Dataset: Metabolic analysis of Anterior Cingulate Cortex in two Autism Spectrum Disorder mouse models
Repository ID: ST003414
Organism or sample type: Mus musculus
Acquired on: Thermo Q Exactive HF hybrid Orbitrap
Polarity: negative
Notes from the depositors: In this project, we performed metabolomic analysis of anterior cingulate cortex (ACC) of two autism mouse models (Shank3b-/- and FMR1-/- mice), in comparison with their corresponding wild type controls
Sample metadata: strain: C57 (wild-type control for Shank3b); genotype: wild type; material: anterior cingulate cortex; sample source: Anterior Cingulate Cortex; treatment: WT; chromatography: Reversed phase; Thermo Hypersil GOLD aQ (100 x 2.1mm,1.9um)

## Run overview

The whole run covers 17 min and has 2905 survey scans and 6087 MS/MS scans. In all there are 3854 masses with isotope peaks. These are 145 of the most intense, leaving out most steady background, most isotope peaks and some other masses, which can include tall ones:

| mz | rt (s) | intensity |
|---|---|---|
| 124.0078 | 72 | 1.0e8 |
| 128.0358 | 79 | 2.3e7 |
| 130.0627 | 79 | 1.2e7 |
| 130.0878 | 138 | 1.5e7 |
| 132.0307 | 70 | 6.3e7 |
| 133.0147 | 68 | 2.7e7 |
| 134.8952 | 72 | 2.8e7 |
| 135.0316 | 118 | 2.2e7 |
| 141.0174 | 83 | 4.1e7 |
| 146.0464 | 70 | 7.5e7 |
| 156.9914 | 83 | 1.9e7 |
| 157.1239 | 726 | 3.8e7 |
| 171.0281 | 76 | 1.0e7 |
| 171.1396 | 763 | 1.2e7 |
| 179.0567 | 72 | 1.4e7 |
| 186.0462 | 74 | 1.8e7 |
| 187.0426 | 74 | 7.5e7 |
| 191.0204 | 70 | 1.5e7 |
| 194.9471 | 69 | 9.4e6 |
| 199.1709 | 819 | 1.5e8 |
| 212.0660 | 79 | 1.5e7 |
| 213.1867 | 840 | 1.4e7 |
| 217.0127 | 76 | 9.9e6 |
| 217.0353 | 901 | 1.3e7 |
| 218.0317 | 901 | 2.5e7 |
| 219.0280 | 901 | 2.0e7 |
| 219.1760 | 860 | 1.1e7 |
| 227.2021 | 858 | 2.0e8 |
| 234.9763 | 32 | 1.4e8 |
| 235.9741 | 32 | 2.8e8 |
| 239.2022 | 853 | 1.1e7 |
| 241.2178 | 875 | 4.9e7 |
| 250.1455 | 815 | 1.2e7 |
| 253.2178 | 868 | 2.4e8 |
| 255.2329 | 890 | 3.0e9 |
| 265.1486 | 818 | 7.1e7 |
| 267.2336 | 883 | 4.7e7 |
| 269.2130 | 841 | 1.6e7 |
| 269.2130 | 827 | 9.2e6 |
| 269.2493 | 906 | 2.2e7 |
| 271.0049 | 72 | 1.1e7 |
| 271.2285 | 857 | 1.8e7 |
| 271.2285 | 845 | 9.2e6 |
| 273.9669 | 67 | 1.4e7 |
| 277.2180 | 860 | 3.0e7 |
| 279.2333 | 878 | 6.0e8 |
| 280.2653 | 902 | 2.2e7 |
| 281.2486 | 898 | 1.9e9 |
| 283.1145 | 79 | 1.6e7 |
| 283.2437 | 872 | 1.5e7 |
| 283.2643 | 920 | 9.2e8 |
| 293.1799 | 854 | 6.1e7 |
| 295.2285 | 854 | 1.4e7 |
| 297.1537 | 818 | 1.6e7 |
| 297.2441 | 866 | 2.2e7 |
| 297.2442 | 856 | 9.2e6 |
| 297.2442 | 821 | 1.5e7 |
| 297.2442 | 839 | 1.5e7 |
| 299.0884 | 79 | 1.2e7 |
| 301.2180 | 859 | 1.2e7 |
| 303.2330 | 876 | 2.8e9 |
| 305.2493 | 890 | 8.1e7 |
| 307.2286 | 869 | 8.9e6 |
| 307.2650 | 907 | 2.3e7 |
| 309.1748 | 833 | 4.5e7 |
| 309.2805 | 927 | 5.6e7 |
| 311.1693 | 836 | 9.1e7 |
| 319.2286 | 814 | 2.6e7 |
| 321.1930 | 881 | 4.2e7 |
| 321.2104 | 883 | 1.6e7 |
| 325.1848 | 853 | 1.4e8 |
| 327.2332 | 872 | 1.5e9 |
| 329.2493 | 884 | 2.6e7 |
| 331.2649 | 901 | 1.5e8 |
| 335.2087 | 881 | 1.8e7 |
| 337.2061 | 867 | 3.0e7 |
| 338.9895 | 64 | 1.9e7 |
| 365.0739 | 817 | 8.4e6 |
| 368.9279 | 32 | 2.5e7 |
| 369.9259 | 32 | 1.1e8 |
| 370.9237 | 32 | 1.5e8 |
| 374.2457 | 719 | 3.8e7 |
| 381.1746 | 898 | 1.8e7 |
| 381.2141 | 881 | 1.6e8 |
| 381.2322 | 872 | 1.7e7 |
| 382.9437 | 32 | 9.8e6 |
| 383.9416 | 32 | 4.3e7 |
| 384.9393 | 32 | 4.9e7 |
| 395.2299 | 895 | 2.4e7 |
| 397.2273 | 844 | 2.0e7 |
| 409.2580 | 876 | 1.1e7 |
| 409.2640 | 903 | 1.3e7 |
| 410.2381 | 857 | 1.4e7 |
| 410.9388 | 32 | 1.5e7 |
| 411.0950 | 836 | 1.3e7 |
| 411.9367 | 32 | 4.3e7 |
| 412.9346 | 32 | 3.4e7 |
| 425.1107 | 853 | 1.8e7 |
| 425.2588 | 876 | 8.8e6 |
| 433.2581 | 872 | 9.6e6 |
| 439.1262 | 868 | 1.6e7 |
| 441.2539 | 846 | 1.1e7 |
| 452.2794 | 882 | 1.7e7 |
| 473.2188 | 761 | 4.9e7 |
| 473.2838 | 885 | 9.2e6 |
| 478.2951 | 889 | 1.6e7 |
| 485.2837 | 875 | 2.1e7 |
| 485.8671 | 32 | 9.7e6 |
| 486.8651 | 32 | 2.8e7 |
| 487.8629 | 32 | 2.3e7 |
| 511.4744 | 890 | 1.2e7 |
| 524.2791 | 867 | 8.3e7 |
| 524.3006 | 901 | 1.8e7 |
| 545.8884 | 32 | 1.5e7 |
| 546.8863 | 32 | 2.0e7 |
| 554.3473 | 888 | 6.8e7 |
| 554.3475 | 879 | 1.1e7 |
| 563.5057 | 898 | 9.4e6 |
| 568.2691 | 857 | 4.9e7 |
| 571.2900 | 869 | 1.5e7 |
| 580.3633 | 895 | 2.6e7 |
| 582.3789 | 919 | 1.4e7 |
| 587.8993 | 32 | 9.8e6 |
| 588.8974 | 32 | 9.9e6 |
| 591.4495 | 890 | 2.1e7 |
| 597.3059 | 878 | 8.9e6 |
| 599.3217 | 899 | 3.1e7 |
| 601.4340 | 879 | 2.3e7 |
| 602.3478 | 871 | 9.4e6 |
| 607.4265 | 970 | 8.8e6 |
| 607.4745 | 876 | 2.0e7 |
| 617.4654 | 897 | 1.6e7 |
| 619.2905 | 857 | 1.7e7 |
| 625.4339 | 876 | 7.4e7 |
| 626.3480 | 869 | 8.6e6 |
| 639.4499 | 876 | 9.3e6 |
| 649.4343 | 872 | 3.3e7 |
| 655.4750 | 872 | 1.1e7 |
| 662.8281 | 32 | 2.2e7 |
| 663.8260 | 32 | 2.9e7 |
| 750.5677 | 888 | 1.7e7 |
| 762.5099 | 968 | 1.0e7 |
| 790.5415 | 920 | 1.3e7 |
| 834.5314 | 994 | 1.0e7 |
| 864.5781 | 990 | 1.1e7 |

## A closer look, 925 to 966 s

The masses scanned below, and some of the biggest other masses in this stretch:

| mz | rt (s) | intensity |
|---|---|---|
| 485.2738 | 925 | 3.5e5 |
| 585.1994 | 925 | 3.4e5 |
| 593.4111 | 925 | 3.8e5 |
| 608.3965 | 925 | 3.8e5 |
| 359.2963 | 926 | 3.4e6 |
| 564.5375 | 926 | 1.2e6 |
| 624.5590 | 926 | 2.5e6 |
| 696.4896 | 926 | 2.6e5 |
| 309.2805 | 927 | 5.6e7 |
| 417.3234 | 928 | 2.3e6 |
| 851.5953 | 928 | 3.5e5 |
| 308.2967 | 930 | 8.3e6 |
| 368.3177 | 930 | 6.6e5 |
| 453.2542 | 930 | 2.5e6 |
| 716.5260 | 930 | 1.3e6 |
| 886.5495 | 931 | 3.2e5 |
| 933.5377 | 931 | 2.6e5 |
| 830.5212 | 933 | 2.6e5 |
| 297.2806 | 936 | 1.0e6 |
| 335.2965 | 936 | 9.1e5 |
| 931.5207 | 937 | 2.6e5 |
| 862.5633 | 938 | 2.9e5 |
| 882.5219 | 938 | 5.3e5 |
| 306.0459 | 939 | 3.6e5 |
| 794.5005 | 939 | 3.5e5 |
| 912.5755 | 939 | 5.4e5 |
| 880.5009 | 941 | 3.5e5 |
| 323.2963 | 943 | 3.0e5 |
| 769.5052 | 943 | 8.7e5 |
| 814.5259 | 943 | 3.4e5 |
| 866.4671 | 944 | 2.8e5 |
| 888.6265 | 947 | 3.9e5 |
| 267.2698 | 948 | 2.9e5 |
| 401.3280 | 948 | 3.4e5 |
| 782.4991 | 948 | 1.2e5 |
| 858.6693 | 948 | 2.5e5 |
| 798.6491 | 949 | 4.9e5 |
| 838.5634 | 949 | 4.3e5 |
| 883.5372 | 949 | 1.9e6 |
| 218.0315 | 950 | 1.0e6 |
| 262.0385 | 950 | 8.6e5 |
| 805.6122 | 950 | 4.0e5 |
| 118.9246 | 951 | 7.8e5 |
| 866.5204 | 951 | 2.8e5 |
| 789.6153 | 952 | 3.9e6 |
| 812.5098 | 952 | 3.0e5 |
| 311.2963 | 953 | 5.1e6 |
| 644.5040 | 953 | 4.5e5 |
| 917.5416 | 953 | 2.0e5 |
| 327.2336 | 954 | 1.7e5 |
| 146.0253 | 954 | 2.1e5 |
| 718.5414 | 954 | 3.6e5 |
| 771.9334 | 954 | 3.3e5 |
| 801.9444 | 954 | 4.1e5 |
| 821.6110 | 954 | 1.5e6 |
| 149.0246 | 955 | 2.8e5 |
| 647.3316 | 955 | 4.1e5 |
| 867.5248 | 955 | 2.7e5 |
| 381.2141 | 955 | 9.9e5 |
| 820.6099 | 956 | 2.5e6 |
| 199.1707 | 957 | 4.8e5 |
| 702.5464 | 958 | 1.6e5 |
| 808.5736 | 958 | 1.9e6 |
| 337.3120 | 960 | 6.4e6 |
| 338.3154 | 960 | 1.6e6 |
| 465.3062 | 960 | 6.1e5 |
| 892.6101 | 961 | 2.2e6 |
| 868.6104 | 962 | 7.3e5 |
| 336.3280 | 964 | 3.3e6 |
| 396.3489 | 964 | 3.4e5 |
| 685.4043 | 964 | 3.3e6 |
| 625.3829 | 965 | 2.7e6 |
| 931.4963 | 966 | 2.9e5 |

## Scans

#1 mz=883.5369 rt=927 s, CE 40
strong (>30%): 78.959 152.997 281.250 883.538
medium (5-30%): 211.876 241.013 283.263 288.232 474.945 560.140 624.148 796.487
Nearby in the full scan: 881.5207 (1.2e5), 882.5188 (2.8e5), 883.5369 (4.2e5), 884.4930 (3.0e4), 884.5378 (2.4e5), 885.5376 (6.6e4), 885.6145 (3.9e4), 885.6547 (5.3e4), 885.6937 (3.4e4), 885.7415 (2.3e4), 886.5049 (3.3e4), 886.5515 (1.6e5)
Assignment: Likely formula C47H81O13P ([M-H]-, ion C47H80O13P-). Estimated probability 0.81.
Assigned peaks: 883.538 C47H80O13P- precursor; 281.250 C18H33O2-; 241.013 C6H10O8P-; 152.997 C3H6O5P-; 78.959 O3P-

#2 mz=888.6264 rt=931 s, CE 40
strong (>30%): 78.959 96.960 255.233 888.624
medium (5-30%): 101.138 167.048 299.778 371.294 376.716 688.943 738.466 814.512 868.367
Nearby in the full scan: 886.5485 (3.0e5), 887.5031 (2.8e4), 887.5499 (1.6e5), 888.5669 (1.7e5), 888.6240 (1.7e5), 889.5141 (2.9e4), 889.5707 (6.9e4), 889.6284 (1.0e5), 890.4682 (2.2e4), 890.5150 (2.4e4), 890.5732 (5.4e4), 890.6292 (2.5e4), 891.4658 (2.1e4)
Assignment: A weak lead: SHexCer 42:2;O2, C48H91NO11S, [M-H]-.

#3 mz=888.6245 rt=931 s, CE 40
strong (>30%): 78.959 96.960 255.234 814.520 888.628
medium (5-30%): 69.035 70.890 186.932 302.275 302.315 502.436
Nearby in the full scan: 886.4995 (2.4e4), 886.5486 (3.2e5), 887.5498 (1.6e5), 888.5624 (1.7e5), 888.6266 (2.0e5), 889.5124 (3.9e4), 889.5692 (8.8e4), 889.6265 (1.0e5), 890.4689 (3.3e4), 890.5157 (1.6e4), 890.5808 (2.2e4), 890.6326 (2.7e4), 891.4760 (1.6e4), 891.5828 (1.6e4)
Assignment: Tentative composition C48H90NO11S-. A better scan would help confirm this.

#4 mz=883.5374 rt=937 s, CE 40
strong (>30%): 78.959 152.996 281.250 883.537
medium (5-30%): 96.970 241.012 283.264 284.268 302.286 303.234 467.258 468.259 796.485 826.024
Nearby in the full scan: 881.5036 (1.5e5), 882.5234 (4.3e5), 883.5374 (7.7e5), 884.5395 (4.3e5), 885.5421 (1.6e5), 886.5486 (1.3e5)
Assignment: The fragments point to phosphatidylinositol: PI 18:1_20:4, C47H81O13P, [M-H]-. Chain lengths come from the fragments; sn-positions and double-bond positions are open.
Assigned peaks: 883.537 C47H80O13P- precursor; 467.258 C25H40O6P-; 303.234 C20H31O2-; 283.264 C18H35O2-; 281.250 C18H33O2-; 241.012 C6H10O8P-; 152.996 C3H6O5P-; 96.970 H2O4P-; 78.959 O3P-

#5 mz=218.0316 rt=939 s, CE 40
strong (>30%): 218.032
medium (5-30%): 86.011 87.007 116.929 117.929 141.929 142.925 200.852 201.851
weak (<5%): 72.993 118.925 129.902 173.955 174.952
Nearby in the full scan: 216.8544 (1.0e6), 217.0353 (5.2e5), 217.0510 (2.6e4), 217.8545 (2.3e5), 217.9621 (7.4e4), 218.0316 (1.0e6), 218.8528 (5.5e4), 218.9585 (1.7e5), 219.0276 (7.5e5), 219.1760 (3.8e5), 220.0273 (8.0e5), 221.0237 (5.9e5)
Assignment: Likely inorganic or metal-containing ion. Estimated probability 0.80.

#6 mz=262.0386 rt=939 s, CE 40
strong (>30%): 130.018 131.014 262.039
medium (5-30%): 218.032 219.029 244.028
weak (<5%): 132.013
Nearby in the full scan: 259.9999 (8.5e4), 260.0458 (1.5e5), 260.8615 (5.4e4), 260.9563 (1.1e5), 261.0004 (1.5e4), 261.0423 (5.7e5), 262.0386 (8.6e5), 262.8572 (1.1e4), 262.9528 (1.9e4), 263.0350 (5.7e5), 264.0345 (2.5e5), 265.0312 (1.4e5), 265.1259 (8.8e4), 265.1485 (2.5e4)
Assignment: Likely metal adduct ion. Estimated probability 0.60.

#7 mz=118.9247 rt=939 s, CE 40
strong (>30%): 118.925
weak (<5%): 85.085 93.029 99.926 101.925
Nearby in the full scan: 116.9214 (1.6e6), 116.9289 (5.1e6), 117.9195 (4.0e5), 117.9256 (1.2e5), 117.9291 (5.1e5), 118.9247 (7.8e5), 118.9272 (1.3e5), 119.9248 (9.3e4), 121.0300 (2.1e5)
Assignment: Likely inorganic or metal-containing ion. Estimated probability 0.65.

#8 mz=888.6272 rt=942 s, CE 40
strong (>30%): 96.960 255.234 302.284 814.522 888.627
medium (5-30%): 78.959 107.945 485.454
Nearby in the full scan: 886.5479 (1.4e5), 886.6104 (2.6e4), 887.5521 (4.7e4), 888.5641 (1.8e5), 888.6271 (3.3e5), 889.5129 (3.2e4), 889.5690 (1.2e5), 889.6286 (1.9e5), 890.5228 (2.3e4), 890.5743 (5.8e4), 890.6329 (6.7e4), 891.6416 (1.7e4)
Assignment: Likely formula C48H91NO11S ([M-H]-, ion C48H90NO11S-). A better scan would help confirm this. Estimated probability 0.82.
Assigned peaks: 888.627 C48H90NO11S- precursor; 255.234 C16H31O2-; 96.960 HO4S-

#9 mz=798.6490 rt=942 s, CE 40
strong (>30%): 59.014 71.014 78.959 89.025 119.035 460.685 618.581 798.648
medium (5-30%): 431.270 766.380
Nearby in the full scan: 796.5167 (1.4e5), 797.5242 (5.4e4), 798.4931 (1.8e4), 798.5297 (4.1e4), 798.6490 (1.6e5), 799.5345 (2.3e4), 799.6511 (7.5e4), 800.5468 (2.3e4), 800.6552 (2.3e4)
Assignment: [M-H]- of HexCer 40:1;O3, C46H89NO9. Estimated probability 0.92.
Assigned peaks: 798.648 C46H88NO9- precursor; 431.270 C25H37NO5-•; 119.035 C4H7O4-; 89.025 C3H5O3-; 71.014 C3H3O2-; 59.014 C2H3O2-

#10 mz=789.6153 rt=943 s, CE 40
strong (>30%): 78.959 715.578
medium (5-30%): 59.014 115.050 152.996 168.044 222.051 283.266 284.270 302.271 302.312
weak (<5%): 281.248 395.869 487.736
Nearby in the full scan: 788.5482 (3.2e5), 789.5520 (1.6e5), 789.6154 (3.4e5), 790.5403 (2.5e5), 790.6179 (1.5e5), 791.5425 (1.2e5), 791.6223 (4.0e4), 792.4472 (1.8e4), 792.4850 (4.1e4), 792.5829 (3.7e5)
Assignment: [M+CH3COO]- of SM 36:1;O2, C41H83N2O6P. Estimated probability 0.97.
Assigned peaks: 715.578 C40H80N2O6P- loss of C3H6O2; 302.271 C17H36NO3-; 283.266 C18H35O2-; 168.044 C4H11NO4P-; 152.996 C3H6O5P-; 78.959 O3P-; 59.014 C2H3O2-

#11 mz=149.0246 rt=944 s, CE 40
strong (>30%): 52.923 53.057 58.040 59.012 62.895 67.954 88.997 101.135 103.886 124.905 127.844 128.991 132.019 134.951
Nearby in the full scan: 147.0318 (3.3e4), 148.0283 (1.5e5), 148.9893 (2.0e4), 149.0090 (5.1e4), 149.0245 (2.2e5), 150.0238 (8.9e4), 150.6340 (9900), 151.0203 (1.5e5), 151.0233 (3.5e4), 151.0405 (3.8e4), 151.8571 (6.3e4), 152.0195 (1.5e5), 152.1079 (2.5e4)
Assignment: Tentative composition C8H5O3-. A better scan would help confirm this. Some main peaks are unassigned, so the spectrum may be mixed.

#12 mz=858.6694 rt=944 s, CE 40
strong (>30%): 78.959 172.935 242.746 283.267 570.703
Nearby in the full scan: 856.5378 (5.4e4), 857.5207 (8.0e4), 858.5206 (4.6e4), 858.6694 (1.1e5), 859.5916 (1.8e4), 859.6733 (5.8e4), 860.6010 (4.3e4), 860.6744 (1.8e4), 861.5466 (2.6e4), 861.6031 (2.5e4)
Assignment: Elutes with scan 9, and together they fit one molecule, C46H89NO9, as [M-H]- there and [M+CH3COO]- here. So this ion is probably C48H92NO11-.

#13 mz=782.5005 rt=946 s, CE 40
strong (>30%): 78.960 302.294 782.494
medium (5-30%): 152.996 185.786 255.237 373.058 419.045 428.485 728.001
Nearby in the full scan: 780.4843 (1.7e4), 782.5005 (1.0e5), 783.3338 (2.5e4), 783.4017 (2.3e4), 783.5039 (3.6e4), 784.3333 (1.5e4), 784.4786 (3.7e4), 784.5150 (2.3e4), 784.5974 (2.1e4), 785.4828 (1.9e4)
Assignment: Tentative composition C42H73NO10P-. Some main peaks are unassigned, so the spectrum may be mixed.

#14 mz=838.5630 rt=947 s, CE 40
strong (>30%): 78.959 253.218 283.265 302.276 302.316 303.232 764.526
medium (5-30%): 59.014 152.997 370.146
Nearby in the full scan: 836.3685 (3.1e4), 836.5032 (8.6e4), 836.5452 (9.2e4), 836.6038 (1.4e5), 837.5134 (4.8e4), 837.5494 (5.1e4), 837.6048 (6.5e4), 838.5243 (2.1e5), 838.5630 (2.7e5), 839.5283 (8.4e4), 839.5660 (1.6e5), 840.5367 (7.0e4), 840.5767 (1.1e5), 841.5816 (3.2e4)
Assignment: PC 16:1_20:4, C44H78NO8P, [M+CH3COO]-; phosphatidylcholine by its class-specific fragments. Chain lengths come from the fragments; sn-positions and double-bond positions are open.
Assigned peaks: 764.526 C43H75NO8P- loss of C3H6O2; 370.146 C24H20NO3-; 283.265 C18H35O2-; 253.218 C16H29O2-; 152.997 C3H6O5P-; 78.959 O3P-; 59.014 C2H3O2-

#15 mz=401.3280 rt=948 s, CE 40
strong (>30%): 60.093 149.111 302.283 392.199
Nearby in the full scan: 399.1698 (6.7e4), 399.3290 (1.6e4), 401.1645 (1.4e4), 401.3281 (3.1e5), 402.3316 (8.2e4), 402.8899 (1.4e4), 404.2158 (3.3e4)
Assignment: Tentative composition C23H45O5-. Some main peaks are unassigned, so the spectrum may be mixed.

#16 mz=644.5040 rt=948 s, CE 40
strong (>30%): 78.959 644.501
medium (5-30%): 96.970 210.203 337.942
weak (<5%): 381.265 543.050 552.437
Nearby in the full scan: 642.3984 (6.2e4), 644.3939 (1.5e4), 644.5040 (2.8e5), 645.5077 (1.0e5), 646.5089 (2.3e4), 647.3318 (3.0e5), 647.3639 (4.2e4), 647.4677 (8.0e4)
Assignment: Likely the lipid CerP 36:1;O2 (C36H72NO6P, [M-H]-). Estimated probability 0.81.
Assigned peaks: 644.501 C36H71NO6P- precursor; 96.970 H2O4P-; 78.959 O3P-

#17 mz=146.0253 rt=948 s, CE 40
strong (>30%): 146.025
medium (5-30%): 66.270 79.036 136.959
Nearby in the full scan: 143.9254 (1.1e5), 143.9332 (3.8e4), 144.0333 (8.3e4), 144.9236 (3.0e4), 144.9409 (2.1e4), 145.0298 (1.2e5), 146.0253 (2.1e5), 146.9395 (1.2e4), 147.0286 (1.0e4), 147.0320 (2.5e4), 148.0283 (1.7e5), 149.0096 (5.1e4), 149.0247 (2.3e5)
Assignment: Tentative composition C8H4NO2-. A better scan would help confirm this.

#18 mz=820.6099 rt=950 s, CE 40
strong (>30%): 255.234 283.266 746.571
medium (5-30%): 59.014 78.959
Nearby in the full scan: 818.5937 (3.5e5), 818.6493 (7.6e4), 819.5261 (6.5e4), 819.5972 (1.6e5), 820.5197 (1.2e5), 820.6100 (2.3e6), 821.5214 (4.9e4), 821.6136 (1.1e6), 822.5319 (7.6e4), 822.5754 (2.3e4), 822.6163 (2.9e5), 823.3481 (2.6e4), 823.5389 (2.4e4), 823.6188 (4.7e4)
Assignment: [M+CH3COO]- of PC 16:0_18:0, C42H84NO8P (rule-based lipid annotation).
Assigned peaks: 746.571 C41H81NO8P- loss of C3H6O2; 283.266 C18H35O2-; 255.234 C16H31O2-; 78.959 O3P-; 59.014 C2H3O2-

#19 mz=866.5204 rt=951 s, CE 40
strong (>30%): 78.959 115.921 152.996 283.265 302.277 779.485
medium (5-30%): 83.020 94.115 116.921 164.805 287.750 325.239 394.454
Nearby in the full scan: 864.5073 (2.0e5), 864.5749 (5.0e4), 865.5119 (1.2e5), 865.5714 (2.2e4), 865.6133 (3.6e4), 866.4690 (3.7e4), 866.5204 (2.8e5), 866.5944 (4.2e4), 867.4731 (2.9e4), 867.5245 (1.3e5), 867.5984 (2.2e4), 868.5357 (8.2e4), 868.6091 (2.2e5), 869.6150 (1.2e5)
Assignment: Tentative composition C46H77NO12P-.

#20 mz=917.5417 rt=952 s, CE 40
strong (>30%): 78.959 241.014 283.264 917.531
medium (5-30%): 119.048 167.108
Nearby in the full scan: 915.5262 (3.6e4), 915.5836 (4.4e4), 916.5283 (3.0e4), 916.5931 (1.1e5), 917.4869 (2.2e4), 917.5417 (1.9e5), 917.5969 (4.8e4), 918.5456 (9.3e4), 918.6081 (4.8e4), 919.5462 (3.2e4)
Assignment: Likely the lipid PI 38:4;O2 (C47H83O15P, [M-H]-).

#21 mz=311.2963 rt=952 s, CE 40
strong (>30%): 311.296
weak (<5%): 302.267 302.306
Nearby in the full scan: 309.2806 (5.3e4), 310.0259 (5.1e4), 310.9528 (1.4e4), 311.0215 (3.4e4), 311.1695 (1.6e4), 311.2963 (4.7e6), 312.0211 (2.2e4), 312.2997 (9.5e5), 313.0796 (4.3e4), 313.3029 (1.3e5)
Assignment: Tentative composition C20H39O2-. A better scan would help confirm this.

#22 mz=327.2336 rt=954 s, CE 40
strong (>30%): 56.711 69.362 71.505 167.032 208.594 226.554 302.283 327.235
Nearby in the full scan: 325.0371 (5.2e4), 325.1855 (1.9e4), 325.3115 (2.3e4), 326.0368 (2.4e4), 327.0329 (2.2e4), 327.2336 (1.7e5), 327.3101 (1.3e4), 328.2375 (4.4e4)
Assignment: Tentative composition C22H31O2-. A better scan would help confirm this. Some main peaks are unassigned, so the spectrum may be mixed.

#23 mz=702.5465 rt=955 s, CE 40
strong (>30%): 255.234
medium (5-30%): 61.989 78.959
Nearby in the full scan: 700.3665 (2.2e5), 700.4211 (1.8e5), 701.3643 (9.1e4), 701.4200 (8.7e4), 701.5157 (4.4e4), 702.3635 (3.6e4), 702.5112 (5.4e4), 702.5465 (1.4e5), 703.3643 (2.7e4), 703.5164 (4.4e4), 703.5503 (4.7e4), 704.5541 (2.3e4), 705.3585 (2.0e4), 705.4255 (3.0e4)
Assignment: Likely the lipid PE O-34:1 (C39H78NO7P, [M-H]-). Estimated probability 0.82.
Assigned peaks: 255.234 C16H31O2-; 78.959 O3P-

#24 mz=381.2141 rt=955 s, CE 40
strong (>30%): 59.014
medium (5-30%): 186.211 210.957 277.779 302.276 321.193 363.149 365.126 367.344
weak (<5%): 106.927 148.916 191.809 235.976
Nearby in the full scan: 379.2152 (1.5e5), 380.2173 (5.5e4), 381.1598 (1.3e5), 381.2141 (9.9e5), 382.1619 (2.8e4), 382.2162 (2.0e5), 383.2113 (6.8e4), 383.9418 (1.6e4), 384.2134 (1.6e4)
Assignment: Losses from the precursor: C2H4O2 to 321.193. Formula candidates: C17H33O9-, score 0.40.

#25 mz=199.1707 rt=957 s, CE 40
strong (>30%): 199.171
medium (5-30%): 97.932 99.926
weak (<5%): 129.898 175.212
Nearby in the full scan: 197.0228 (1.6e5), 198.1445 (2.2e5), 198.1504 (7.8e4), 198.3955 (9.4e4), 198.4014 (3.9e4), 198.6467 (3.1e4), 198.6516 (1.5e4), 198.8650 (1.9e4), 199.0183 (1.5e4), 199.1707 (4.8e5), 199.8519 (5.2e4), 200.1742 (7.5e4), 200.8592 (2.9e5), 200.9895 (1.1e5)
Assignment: Tentative composition C12H23O2-.

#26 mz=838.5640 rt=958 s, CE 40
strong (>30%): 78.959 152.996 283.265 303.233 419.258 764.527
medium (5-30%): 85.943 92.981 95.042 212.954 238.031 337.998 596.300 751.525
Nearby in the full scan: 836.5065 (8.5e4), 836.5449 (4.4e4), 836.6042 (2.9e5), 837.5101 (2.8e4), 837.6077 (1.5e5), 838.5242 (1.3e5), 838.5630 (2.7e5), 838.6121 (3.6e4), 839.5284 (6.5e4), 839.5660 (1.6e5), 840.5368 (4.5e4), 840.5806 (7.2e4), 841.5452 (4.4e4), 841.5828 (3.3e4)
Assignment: Composition C46H81NO10P-; not identified further. Estimated probability 0.91.
Assigned peaks: 764.527 C43H75NO8P- loss of C3H6O2; 596.300 C30H47NO9P-; 419.258 C21H40O6P-; 303.233 C20H31O2-; 283.265 C18H35O2-; 152.996 C3H6O5P-; 78.959 O3P-

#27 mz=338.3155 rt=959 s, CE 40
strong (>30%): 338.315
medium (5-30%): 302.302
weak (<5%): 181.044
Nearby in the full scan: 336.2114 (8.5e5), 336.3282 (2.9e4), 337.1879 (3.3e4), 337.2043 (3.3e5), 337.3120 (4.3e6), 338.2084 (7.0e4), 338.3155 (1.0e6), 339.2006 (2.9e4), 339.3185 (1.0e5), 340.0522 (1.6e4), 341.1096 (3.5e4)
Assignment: Tentative composition C22H41O2-. The selected precursor is its M+1 isotope peak.

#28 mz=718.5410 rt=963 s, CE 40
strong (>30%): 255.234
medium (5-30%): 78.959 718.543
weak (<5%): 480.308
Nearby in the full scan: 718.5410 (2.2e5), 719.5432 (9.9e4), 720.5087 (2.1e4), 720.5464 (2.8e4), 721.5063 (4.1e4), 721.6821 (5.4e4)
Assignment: Composition C39H77NO8P-; not identified further. Estimated probability 1.00.
Assigned peaks: 718.543 C39H77NO8P- precursor; 255.234 C16H31O2-; 78.959 O3P-

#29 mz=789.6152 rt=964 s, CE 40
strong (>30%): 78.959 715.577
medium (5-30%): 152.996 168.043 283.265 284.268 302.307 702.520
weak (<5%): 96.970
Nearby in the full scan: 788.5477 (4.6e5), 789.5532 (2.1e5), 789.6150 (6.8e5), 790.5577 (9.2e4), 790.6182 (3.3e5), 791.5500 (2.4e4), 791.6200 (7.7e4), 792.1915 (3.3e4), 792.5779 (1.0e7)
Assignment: [M+CH3COO]- of SM 36:1;O2, C41H83N2O6P. Estimated probability 0.98.
Assigned peaks: 715.577 C40H80N2O6P- loss of C3H6O2; 302.307 C18H40NO2-; 283.265 C18H35O2-; 168.043 C4H11NO4P-; 152.996 C3H6O5P-; 96.970 H2O4P-; 78.959 O3P-

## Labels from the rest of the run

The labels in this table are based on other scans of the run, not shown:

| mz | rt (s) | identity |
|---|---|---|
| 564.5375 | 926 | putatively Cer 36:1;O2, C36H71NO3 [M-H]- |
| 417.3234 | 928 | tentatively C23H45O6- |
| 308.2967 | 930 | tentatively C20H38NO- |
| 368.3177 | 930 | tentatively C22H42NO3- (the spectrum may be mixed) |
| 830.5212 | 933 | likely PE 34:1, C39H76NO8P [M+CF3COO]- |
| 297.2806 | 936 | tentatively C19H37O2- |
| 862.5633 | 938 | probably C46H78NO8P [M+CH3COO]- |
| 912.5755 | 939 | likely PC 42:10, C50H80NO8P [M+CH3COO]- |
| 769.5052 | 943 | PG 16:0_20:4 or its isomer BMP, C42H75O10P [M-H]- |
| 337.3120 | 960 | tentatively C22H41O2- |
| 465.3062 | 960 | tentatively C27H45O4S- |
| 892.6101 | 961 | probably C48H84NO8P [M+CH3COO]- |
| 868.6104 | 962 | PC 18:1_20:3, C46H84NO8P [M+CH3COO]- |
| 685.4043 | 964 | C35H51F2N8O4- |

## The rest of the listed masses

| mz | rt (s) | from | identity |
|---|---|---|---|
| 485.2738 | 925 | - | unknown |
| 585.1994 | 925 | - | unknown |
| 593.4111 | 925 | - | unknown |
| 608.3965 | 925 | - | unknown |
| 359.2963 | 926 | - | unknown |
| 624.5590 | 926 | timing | probably [M+CH3COO]- of the molecule that gives 564.5375 (putatively Cer 36:1;O2) |
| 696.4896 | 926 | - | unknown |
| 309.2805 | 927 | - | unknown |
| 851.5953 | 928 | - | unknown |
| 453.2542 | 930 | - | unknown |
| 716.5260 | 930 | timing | probably [M-H]- of the molecule that gives 830.5212 (likely PE 34:1) |
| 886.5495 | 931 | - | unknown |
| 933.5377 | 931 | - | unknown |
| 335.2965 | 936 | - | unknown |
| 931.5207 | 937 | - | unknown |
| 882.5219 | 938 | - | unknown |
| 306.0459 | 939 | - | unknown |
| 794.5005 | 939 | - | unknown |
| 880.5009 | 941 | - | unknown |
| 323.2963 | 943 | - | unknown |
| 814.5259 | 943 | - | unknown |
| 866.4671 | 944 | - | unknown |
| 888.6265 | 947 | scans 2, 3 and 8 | tentatively SHexCer 42:2;O2, C48H91NO11S [M-H]- |
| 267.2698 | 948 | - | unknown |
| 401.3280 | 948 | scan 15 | tentatively C23H45O5- (the spectrum may be mixed) |
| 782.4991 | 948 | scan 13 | tentatively C42H73NO10P- (the spectrum may be mixed) |
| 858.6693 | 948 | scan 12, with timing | probably [M+CH3COO]- of the molecule that gives 798.6491 (HexCer 40:1;O3) |
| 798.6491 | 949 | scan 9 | HexCer 40:1;O3, C46H89NO9 [M-H]- |
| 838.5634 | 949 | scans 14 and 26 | PC 16:1_20:4, C44H78NO8P [M+CH3COO]- |
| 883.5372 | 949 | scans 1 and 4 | PI 18:1_20:4, C47H81O13P [M-H]- |
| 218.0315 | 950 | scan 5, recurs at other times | probably an inorganic or metal-containing ion (perhaps background, or a peak's tail) |
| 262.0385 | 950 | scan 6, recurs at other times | probably a metal adduct ion (perhaps background, or a peak's tail) |
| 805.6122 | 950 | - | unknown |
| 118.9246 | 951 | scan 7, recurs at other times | probably an inorganic or metal-containing ion (perhaps background, or a peak's tail) |
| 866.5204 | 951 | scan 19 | tentatively C46H77NO12P- |
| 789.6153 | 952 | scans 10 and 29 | SM 36:1;O2, C41H83N2O6P [M+CH3COO]- |
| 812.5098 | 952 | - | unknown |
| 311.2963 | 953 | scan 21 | tentatively C20H39O2- |
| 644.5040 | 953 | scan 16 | likely CerP 36:1;O2, C36H72NO6P [M-H]- |
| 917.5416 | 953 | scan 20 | likely PI 38:4;O2, C47H83O15P [M-H]- |
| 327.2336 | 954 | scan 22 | tentatively C22H31O2- (the spectrum may be mixed) |
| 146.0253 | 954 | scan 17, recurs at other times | tentatively C8H4NO2- (perhaps background, or a peak's tail) |
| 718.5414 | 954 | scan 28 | C39H77NO8P- |
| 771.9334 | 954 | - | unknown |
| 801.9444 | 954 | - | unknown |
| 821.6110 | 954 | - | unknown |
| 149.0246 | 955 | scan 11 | tentatively C8H5O3- (the spectrum may be mixed) |
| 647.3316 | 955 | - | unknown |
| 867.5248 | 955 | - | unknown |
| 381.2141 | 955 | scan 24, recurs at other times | unknown (perhaps background, or a peak's tail) |
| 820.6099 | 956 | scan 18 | PC 16:0_18:0, C42H84NO8P [M+CH3COO]- |
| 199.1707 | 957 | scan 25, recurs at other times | tentatively C12H23O2- (perhaps background, or a peak's tail) |
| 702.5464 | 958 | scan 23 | likely PE O-34:1, C39H78NO7P [M-H]- |
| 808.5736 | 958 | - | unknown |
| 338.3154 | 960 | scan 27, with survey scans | probably an isotope peak of 337.3120 |
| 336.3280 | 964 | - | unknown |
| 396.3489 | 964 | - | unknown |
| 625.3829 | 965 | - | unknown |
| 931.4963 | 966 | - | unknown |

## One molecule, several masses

- At 926 s, 2 masses probably come from one molecule, putatively Cer 36:1;O2 (C36H71NO3): 564.5375 [M-H]- and 624.5590 [M+CH3COO]-.
- At 933 s, 2 masses probably come from one molecule, likely PE 34:1 (C39H76NO8P): 830.5212 [M+CF3COO]- and 716.5260 [M-H]-.
- At 949 s, 2 masses probably come from one molecule, HexCer 40:1;O3 (C46H89NO9): 798.6491 [M-H]- and 858.6693 [M+CH3COO]-.